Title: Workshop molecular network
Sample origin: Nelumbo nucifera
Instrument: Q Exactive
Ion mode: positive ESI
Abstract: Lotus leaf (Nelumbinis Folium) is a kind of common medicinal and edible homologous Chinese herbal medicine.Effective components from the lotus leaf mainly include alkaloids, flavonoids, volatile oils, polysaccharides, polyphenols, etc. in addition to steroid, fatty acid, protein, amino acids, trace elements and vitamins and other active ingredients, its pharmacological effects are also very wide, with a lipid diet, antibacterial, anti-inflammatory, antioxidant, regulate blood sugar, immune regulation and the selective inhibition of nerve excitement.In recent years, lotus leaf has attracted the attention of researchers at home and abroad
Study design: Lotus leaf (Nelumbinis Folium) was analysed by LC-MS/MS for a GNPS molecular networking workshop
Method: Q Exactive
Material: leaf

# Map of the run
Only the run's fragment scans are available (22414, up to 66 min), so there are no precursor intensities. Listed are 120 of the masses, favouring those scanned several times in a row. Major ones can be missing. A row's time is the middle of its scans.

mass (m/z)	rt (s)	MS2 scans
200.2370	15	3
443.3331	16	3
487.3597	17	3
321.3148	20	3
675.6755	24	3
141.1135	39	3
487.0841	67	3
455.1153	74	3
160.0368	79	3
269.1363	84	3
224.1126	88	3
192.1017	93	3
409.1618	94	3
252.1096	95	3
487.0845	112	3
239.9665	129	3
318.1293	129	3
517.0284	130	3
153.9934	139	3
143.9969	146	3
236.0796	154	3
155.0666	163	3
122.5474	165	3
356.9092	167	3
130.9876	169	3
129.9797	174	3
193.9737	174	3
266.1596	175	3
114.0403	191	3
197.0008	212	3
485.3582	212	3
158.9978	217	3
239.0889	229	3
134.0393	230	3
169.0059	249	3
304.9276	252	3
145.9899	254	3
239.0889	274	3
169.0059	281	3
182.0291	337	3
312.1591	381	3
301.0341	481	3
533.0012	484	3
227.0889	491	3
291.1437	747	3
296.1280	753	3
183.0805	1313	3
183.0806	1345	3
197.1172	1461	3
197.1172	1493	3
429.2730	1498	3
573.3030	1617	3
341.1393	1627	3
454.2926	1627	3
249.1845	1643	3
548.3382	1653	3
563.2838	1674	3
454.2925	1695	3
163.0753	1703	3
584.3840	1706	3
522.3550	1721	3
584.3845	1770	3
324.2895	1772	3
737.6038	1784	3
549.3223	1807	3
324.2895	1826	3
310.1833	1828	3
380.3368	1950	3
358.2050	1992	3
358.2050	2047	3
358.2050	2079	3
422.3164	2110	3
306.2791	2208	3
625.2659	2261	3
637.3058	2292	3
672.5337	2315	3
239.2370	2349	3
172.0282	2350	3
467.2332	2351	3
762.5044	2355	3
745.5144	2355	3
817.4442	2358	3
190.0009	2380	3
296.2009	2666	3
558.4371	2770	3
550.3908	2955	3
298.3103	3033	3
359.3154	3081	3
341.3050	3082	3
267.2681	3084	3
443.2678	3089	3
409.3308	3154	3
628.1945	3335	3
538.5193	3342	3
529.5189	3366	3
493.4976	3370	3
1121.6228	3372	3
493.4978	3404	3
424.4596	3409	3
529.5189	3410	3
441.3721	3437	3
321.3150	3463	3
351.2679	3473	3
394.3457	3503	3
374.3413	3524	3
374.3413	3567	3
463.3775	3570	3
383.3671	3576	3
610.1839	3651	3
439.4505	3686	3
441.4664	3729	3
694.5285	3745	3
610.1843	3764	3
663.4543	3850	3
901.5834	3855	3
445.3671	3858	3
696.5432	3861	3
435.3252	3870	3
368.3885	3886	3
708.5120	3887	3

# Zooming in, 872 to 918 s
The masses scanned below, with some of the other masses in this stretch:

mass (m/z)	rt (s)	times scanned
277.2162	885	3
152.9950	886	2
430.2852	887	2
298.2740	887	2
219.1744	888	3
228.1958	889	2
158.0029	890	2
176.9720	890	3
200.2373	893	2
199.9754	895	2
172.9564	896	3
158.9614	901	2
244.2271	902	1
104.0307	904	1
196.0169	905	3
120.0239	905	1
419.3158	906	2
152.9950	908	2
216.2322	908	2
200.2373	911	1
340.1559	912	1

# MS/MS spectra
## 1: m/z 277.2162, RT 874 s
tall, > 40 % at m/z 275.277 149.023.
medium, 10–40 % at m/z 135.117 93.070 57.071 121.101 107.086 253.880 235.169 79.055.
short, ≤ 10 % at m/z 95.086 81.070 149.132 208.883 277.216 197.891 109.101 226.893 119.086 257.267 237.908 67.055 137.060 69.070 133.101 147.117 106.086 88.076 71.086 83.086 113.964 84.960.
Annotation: Ion formula C18H29O2+; adduct and structure open. Much of the strong signal is not assigned to this ion.

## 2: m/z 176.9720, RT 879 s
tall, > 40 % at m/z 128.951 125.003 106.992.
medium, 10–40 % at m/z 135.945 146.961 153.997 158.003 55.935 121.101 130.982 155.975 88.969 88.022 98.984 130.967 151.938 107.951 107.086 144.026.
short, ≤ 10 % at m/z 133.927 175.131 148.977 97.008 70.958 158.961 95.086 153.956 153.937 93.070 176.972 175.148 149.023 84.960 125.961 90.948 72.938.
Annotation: Likely inorganic or metal-containing ion. (p = 0.65)

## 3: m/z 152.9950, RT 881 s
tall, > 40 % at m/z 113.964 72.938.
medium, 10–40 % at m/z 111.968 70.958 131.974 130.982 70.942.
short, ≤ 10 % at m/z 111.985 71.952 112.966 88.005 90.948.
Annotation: Likely inorganic or metal-containing ion. (p = 0.80)

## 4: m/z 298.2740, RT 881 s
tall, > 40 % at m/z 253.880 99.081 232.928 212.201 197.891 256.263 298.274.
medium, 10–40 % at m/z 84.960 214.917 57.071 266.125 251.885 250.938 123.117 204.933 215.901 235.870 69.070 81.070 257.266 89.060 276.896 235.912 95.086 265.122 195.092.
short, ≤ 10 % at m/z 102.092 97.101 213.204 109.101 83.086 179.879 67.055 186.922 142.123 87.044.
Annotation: Ion formula C18H36NO2+; adduct and structure open. Much of the strong signal is not assigned to this ion.

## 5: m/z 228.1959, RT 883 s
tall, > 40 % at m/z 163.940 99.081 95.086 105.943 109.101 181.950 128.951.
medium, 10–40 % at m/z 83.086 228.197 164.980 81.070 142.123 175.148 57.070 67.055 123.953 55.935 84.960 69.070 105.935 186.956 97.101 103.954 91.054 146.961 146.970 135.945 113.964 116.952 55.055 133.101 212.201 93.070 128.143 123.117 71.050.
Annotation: Ion formula C13H26NO2+; adduct and structure open.

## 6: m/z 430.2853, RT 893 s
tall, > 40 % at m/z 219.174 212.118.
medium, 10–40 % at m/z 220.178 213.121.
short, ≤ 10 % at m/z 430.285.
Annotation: Best ion formula, uncertain: C28H36N3O+. (p = 0.63).
Assigned peaks: 212.118 C13H14N3+; 219.174 C15H23O+; 430.285 precursor
Ranked candidates for C28H35N3O [M+H]+: CC(C)(C)c1cc(CNC(=Nc2ccccc2)Nc2ccccc2)cc(C(C)(C)C)c1O (in silico): 0.13; something else: 0.87

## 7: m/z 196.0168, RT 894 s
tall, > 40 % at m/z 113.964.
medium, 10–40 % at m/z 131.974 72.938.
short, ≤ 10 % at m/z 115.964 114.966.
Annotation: Likely inorganic or metal-containing ion. (p = 0.80)

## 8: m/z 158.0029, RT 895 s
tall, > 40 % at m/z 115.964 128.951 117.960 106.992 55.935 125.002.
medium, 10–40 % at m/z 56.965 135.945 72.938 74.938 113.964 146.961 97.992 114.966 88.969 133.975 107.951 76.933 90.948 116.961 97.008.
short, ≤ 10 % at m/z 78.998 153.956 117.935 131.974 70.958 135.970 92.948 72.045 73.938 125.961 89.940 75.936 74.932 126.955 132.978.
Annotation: Likely inorganic or metal-containing ion. (p = 0.80)

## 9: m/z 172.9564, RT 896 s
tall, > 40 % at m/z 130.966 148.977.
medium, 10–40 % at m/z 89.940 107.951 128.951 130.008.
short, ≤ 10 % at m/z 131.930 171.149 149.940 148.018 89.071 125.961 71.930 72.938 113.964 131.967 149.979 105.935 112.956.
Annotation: Likely inorganic or metal-containing ion. (p = 0.80)

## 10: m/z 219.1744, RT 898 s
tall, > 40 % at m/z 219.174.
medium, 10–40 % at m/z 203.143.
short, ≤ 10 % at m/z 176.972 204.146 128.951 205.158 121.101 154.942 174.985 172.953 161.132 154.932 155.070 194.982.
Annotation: Ion formula C15H23O+; adduct and structure open. (p = 1.00).
Assigned peaks: 121.101 C9H13+ loss of C6H10O; 161.132 C12H17+ loss of C3H6O; 203.143 C14H19O+ loss of CH4; 205.158 C14H21O+ loss of CH2; 219.174 precursor
Ranked candidates for C15H24O2 [M+H-H2O]+: 3,5-Di-tert-butyl-4-hydroxybenzyl alcohol, CC(C)(C)c1cc(CO)cc(C(C)(C)C)c1O: 0.29; 2,6-di-tert-butyl-4-methoxyphenol, COc1cc(C(C)(C)C)c(O)c(C(C)(C)C)c1: 0.05; something else: 0.66

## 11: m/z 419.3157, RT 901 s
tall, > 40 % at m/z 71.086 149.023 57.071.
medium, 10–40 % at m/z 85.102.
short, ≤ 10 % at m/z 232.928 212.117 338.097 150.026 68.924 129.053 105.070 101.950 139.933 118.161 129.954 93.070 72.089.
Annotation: Likely formula C26H42O4 ([M+H]+, ion C26H43O4+). (p = 0.96). Likely class: Benzene and substituted derivatives.
Assigned peaks: 57.071 C4H9+; 71.086 C5H11+; 85.102 C6H13+; 93.070 C7H9+; 105.070 C8H9+; 149.023 C8H5O3+

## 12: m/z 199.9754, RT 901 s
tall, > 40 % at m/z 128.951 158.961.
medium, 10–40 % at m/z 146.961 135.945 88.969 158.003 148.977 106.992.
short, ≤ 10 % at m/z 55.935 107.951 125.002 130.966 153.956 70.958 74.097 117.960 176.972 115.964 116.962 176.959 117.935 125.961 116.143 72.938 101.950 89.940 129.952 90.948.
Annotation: Likely inorganic or metal-containing ion. (p = 0.80)

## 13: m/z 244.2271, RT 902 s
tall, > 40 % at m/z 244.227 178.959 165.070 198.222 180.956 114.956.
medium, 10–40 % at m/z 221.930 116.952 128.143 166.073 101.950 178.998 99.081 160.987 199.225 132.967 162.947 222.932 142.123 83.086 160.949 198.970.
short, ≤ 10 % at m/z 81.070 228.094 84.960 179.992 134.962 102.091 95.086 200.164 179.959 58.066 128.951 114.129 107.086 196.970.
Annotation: Likely formula C14H29NO2 ([M+H]+, ion C14H30NO2+). Much of the strong signal is not assigned to this ion.

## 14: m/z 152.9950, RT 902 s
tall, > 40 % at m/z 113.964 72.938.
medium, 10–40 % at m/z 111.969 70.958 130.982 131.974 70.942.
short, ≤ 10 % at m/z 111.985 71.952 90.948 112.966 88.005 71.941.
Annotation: Likely inorganic or metal-containing ion. (p = 0.80)

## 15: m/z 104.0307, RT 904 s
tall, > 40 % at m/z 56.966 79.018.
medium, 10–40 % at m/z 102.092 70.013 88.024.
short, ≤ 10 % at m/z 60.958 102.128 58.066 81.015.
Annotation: Formula: undetermined. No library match.

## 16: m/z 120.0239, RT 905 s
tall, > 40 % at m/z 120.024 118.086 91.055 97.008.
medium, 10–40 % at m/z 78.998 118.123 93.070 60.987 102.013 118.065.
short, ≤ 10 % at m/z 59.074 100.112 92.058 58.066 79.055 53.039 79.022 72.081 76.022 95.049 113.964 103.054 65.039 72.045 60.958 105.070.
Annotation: Mass differences fit H2O to 102.013. Formula: undetermined. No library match.

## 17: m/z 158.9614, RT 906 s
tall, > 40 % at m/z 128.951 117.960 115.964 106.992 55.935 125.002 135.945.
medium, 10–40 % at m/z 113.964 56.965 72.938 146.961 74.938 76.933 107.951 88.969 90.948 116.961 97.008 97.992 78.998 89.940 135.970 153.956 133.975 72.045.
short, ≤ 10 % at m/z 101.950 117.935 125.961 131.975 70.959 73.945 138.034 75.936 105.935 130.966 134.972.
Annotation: Likely salt cluster ion. (p = 0.80)

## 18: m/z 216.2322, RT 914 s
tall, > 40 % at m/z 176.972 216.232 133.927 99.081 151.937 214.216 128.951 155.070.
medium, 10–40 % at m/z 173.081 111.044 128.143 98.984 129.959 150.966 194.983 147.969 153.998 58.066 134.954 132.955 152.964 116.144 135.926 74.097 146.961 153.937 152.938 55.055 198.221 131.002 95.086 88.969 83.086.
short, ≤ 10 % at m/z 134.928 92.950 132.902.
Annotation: Best ion formula, uncertain: C13H30NO+. The call may need more than this one scan. Much of the strong signal is not assigned to this ion.

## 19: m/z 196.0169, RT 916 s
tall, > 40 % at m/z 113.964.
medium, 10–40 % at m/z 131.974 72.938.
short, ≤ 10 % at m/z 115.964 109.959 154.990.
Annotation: Likely inorganic or metal-containing ion. (p = 0.80)

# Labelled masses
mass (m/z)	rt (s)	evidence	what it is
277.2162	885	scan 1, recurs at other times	probably C18H29O2+ (the spectrum may be mixed) (perhaps background, or a peak's tail)
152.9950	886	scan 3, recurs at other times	probably an inorganic or metal-containing ion (perhaps background, or a peak's tail)
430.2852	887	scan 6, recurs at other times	tentatively C28H36N3O+ (perhaps background, or a peak's tail)
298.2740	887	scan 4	probably C18H36NO2+ (the spectrum may be mixed)
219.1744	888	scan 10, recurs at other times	C15H23O+ (perhaps background, or a peak's tail)
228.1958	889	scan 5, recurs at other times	probably C13H26NO2+ (perhaps background, or a peak's tail)
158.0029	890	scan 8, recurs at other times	probably an inorganic or metal-containing ion (perhaps background, or a peak's tail)
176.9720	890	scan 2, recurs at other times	probably an inorganic or metal-containing ion (perhaps background, or a peak's tail)
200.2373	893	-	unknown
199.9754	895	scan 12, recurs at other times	probably an inorganic or metal-containing ion (perhaps background, or a peak's tail)
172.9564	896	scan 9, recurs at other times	probably an inorganic or metal-containing ion (perhaps background, or a peak's tail)
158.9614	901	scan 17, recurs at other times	probably a salt cluster ion (perhaps background, or a peak's tail)
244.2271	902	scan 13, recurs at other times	probably C14H29NO2 [M+H]+ (the spectrum may be mixed) (perhaps background, or a peak's tail)
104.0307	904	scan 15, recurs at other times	unknown (perhaps background, or a peak's tail)
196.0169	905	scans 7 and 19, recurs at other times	probably an inorganic or metal-containing ion (perhaps background, or a peak's tail)
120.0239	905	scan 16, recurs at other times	unknown (perhaps background, or a peak's tail)
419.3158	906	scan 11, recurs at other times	probably C26H42O4 [M+H]+ (perhaps background, or a peak's tail)
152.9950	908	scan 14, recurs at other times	probably an inorganic or metal-containing ion (perhaps background, or a peak's tail)
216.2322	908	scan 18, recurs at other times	tentatively C13H30NO+ (the spectrum may be mixed) (perhaps background, or a peak's tail)
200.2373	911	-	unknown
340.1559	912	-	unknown